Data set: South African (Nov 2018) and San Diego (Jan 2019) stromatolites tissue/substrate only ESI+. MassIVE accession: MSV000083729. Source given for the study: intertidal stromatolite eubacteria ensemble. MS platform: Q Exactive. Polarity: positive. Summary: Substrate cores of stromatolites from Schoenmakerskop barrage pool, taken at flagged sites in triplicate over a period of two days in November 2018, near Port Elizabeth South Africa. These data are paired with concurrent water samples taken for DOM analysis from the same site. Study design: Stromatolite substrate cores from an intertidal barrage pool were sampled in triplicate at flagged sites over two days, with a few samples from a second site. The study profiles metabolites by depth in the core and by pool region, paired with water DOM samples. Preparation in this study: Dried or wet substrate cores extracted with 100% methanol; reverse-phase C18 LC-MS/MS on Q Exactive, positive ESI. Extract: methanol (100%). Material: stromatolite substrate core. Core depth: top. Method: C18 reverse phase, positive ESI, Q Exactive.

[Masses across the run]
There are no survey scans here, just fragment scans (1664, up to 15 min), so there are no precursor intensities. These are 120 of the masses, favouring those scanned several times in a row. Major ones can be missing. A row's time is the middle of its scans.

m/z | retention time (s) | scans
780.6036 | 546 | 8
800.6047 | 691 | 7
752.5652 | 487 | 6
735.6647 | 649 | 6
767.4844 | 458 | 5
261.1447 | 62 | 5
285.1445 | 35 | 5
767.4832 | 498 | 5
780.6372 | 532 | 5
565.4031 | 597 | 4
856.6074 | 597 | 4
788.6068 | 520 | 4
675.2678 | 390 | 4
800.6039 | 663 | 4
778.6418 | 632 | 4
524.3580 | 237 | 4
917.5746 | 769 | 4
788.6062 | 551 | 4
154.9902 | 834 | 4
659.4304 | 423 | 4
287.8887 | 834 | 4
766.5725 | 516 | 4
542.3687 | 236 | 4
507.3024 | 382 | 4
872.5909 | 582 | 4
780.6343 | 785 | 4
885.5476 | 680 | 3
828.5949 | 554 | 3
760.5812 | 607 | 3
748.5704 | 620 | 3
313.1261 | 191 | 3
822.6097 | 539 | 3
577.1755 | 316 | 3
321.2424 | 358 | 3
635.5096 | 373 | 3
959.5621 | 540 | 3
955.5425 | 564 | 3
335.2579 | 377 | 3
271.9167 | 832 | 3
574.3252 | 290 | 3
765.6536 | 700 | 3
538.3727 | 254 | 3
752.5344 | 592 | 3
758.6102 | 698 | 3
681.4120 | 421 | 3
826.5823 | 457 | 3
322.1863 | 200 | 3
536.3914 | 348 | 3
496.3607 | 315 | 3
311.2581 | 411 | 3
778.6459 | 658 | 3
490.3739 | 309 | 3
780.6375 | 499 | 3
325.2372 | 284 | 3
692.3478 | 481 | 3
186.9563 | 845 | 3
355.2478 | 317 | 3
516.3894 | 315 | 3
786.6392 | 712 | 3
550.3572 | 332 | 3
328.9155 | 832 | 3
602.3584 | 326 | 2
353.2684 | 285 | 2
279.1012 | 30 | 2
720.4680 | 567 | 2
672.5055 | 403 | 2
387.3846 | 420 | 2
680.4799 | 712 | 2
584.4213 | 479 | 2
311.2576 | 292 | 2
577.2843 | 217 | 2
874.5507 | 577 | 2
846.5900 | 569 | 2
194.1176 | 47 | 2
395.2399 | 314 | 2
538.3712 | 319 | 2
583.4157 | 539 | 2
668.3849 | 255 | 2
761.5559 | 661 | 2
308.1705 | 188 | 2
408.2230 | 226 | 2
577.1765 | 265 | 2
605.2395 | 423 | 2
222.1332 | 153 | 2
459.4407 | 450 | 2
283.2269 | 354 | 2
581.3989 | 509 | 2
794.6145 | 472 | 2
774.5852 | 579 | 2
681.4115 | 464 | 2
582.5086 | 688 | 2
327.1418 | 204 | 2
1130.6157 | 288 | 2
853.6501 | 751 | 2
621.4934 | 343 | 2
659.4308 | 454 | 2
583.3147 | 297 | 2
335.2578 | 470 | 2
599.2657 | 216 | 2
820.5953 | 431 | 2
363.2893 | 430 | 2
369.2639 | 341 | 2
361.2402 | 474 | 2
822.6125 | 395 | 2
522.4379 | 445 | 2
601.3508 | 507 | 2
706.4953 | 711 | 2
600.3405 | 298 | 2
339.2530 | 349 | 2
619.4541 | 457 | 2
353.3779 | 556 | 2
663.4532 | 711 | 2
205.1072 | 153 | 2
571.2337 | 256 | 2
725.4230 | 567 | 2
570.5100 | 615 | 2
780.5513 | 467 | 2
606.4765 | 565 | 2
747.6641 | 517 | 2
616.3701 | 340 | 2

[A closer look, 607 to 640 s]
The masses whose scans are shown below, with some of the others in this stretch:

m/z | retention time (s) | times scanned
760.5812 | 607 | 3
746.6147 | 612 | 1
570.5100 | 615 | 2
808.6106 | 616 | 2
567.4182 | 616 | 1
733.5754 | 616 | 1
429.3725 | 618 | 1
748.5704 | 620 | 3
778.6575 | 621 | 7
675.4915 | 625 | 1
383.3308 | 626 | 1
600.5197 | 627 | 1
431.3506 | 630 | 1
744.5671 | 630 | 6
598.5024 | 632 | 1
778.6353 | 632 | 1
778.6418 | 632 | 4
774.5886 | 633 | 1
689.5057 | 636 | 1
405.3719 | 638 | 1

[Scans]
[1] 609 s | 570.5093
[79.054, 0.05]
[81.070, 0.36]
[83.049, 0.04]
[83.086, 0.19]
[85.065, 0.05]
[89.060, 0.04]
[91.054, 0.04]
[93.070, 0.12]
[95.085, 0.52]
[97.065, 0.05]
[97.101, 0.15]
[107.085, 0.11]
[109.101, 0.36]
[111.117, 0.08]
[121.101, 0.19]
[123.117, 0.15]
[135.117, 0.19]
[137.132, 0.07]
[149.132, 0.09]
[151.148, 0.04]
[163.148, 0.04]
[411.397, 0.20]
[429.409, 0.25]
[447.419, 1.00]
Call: Tentative composition C34H68NO5+. This ion alone may not settle the call. (p = 0.77).
Peak formulas, by exact mass: 79.054 C6H7+; 81.070 C6H9+; 83.086 C6H11+; 85.065 C5H9O+; 91.054 C7H7+; 93.070 C7H9+; 95.085 C7H11+; 97.065 C6H9O+; 97.101 C7H13+; 107.085 C8H11+; 109.101 C8H13+; 111.117 C8H15+; 121.101 C9H13+; 123.117 C9H15+; 135.117 C10H15+; 137.132 C10H17+; 149.132 C11H17+

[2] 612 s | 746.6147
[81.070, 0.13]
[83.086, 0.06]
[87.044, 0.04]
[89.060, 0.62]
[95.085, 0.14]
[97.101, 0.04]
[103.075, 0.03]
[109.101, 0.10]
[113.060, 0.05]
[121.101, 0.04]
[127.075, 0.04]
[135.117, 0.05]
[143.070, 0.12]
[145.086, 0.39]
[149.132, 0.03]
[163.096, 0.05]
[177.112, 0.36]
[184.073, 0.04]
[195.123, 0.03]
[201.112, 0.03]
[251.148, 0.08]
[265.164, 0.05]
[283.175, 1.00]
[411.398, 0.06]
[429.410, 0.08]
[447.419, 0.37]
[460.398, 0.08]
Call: Tentative composition C42H84NO9+. (p = 0.63).
Peak formulas, by exact mass: 81.070 C6H9+; 83.086 C6H11+; 95.085 C7H11+; 97.101 C7H13+; 109.101 C8H13+; 113.060 C6H9O2+; 121.101 C9H13+; 127.075 C7H11O2+; 135.117 C10H15+; 143.070 C7H11O3+; 145.086 C7H13O3+; 163.096 C7H15O4+; 251.148 C11H23O6+; 265.164 C12H25O6+; 283.175 C12H27O7+; 460.398 C26H54NO5+

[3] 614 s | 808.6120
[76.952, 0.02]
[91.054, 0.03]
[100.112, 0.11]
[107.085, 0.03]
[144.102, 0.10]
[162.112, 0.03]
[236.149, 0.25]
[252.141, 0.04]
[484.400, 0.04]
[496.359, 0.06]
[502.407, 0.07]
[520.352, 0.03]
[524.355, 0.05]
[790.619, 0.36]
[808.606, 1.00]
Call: [M+H]+ of DGTS 40:8, C50H81NO7 (rule-based lipid annotation).
Peak formulas, by exact mass: 91.054 C7H7+; 100.112 C6H14N+; 107.085 C8H11+; 144.102 C7H14NO2+; 162.112 C7H16NO3+; 236.149 C10H22NO5+; 484.400 C28H54NO5+; 808.606 precursor

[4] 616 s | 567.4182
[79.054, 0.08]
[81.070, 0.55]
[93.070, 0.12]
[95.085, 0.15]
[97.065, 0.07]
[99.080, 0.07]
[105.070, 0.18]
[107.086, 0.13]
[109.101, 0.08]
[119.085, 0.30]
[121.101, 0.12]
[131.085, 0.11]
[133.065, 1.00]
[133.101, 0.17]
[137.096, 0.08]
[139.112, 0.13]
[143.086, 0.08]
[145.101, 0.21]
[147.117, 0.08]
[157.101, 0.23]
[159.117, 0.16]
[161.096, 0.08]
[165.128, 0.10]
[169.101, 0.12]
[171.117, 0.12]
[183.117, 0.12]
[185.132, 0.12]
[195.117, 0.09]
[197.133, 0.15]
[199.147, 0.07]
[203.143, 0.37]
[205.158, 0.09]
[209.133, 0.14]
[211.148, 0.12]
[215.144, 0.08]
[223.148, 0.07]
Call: C40H55O2+; most likely C40H54O2 as [M+H]+. No structure assigned. (p = 0.93). Likely class: Prenol lipids.
Peak formulas, by exact mass: 79.054 C6H7+; 81.070 C6H9+; 93.070 C7H9+; 95.085 C7H11+; 97.065 C6H9O+; 99.080 C6H11O+; 105.070 C8H9+; 107.086 C8H11+; 109.101 C8H13+; 119.085 C9H11+; 121.101 C9H13+; 131.085 C10H11+; 133.065 C9H9O+; 133.101 C10H13+; 137.096 C9H13O+; 139.112 C9H15O+; 143.086 C11H11+; 145.101 C11H13+; 147.117 C11H15+; 157.101 C12H13+; 159.117 C12H15+; 161.096 C11H13O+; 165.128 C11H17O+; 169.101 C13H13+; 171.117 C13H15+; 183.117 C14H15+; 185.132 C14H17+; 195.117 C15H15+; 197.133 C15H17+; 199.147 C15H19+; 203.143 C14H19O+; 205.158 C14H21O+; 209.133 C16H17+; 211.148 C16H19+; 215.144 C15H19O+; 223.148 C17H19+
Possible structures for C40H54O2 [M+H]+ (probability): 3'-Hydroxyechinenone, CC(C=CC=C(C)C=CC1=C(C)CC(O)CC1(C)C)=CC=CC=C(C)C=CC=C(C)C=CC1=C(C)C(=O)CCC1(C)C: 0.17; 4'-hydroxyechinenone, CC(C=CC=C(C)C=CC1=C(C)C(=O)CCC1(C)C)=CC=CC=C(C)C=CC=C(C)C=CC1=C(C)C(O)CCC1(C)C: 0.10; CC(C=CC=C(C)C=CC1=C(C)C(=O)CCC1(C)C)=CC=CC=C(C)C=CC=C(C)C=CC1=C(C)CCC(O)C1(C)C: 0.04; other: 0.69

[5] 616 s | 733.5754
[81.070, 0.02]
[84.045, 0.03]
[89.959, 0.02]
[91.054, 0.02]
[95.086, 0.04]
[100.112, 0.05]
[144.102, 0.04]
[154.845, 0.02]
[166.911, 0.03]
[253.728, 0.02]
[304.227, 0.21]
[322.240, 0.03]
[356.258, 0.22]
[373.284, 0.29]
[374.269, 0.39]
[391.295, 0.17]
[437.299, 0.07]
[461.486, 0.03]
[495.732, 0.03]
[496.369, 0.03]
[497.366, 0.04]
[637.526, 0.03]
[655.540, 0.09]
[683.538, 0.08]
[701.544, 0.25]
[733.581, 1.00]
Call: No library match. No confident formula. By mass alone: 144.102 C7H14NO2+, 100.112 C6H14N+, 95.086 C7H11+, 91.054 C7H7+, 81.070 C6H9+.

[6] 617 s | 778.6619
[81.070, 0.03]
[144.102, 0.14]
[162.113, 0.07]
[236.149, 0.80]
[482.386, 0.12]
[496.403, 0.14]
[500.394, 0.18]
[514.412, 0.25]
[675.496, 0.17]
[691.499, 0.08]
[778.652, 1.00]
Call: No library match. No confident formula. By mass alone: 162.113 C7H16NO3+, 144.102 C7H14NO2+.

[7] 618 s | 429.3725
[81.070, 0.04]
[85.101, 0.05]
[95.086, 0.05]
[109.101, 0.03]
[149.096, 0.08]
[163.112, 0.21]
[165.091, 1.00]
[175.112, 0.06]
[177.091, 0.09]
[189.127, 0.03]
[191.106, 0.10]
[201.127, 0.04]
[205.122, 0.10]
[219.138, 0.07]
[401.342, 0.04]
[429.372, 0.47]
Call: Composition C29H49O2+; not identified further. (p = 0.99). Likely class: Prenol lipids.
Peak formulas, by exact mass: 81.070 C6H9+; 85.101 C6H13+; 95.086 C7H11+; 149.096 C10H13O+; 163.112 C11H15O+; 165.091 C10H13O2+; 175.112 C12H15O+; 177.091 C11H13O2+; 191.106 C12H15O2+; 205.122 C13H17O2+; 219.138 C14H19O2+; 401.342 C27H45O2+ (loss of C2H4); 429.372 precursor

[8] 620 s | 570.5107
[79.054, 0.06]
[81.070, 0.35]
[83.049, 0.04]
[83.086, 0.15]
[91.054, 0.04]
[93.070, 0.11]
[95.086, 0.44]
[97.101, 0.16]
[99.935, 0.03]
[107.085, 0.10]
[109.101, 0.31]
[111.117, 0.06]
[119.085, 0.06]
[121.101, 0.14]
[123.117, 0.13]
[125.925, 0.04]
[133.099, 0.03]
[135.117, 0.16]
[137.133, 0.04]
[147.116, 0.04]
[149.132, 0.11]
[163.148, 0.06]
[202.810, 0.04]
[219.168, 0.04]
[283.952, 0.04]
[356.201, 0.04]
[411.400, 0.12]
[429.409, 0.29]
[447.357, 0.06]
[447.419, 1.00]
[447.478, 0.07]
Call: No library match. Formula candidates: C34H68NO5+ 0.17. By mass alone: 163.148 C12H19+, 149.132 C11H17+, 135.117 C10H15+, 123.117 C9H15+, 121.101 C9H13+, 119.085 C9H11+, 111.117 C8H15+, 109.101 C8H13+, 107.085 C8H11+, 97.101 C7H13+, 95.086 C7H11+, 93.070 C7H9+, 83.086 C6H11+, 81.070 C6H9+, 79.054 C6H7+.

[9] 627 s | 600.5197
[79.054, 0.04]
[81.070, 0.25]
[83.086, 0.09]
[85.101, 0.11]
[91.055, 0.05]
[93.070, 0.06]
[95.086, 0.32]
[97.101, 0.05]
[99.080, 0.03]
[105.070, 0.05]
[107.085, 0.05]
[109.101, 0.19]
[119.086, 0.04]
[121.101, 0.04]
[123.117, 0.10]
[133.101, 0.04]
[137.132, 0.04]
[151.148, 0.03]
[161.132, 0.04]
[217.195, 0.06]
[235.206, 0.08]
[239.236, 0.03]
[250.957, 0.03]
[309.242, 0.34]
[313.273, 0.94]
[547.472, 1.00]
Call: Tentative composition C35H70NO6+.
Peak formulas, by exact mass: 81.070 C6H9+; 83.086 C6H11+; 85.101 C6H13+; 91.055 C7H7+; 93.070 C7H9+; 95.086 C7H11+; 97.101 C7H13+; 105.070 C8H9+; 107.085 C8H11+; 109.101 C8H13+; 123.117 C9H15+; 137.132 C10H17+; 161.132 C12H17+; 217.195 C16H25+; 235.206 C16H27O+; 309.242 C19H33O3+; 313.273 C19H37O3+; 547.472 C35H63O4+ (loss of 2 H2O + NH3)

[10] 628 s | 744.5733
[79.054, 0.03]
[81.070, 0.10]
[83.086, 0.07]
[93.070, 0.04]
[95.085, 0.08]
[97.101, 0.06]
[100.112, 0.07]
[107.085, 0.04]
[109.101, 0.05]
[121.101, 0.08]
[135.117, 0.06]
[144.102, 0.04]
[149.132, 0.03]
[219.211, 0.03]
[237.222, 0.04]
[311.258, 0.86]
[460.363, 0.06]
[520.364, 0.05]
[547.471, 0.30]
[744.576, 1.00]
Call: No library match. No confident formula. By mass alone: 135.117 C10H15+, 121.101 C9H13+, 109.101 C8H13+, 100.112 C6H14N+, 97.101 C7H13+, 95.085 C7H11+, 93.070 C7H9+, 83.086 C6H11+, 81.070 C6H9+.

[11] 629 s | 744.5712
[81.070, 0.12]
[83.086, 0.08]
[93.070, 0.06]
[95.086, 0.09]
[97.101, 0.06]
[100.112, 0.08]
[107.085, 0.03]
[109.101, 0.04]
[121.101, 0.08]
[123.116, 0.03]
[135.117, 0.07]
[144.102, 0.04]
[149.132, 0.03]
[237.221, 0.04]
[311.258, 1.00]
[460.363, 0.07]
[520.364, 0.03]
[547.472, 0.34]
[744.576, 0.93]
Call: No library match. Formula candidates: C38H79N3NaO9+ 0.39. By mass alone: 135.117 C10H15+, 121.101 C9H13+, 100.112 C6H14N+, 97.101 C7H13+, 95.086 C7H11+, 93.070 C7H9+, 83.086 C6H11+, 81.070 C6H9+.

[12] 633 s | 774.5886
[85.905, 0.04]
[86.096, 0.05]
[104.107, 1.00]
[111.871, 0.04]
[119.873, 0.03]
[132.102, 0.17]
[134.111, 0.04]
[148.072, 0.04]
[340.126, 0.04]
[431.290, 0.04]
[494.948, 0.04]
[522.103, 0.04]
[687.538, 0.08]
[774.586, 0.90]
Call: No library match. No confident formula. By mass alone: 132.102 C6H14NO2+, 104.107 C5H14NO+.

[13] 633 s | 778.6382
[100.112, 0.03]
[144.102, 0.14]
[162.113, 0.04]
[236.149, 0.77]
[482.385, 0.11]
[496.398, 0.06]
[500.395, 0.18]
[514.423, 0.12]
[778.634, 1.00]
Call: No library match. No confident formula. By mass alone: 162.113 C7H16NO3+, 144.102 C7H14NO2+.

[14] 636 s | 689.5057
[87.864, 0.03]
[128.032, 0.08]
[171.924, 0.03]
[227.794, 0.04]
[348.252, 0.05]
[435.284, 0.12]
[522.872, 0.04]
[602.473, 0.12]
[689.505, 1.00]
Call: Composition C38H70N2NaO7+; not identified further. This scan alone may not settle the call.

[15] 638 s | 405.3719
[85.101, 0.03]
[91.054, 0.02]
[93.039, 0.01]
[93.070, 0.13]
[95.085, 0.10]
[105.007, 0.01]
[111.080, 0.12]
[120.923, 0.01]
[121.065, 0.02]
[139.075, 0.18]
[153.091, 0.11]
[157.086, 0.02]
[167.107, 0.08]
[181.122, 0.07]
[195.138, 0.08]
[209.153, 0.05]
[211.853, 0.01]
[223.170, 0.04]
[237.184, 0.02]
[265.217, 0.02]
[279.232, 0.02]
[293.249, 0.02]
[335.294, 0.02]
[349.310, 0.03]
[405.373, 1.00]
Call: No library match. Formula candidates: C27H49O2+ 0.88. Assuming C27H49O2+: assigned product ions: 349.310 C23H41O2+, 335.294 C22H39O2+, 293.249 C19H33O2+, 279.232 C18H31O2+, 265.217 C17H29O2+, 237.184 C15H25O2+, 223.170 C14H23O2+, 209.153 C13H21O2+, 195.138 C12H19O2+, 181.122 C11H17O2+, 167.107 C10H15O2+, 153.091 C9H13O2+, 139.075 C8H11O2+, 121.065 C8H9O+, 111.080 C7H11O+, 95.085 C7H11+, 93.070 C7H9+, 91.054 C7H7+, 85.101 C6H13+. Losses from the precursor: C4H8 to 349.310.

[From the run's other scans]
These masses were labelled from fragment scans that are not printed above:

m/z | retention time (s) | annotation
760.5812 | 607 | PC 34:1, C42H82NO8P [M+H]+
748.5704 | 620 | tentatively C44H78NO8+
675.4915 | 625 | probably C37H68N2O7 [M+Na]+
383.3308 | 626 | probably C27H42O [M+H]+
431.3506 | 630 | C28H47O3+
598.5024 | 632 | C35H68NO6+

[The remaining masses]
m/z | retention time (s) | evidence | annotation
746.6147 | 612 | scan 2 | tentatively C42H84NO9+
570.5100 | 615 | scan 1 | tentatively C34H68NO5+
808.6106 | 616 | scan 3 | DGTS 40:8, C50H81NO7 [M+H]+
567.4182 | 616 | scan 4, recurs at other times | probably C40H54O2 [M+H]+ (perhaps background, or a peak's tail)
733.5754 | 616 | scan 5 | unknown
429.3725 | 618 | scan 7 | C29H49O2+
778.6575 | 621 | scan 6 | unknown
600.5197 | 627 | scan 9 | tentatively C35H70NO6+
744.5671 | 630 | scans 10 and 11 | unknown
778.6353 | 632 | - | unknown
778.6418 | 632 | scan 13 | unknown
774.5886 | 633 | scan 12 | unknown
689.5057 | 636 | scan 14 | probably C38H70N2NaO7+
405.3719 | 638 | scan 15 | unknown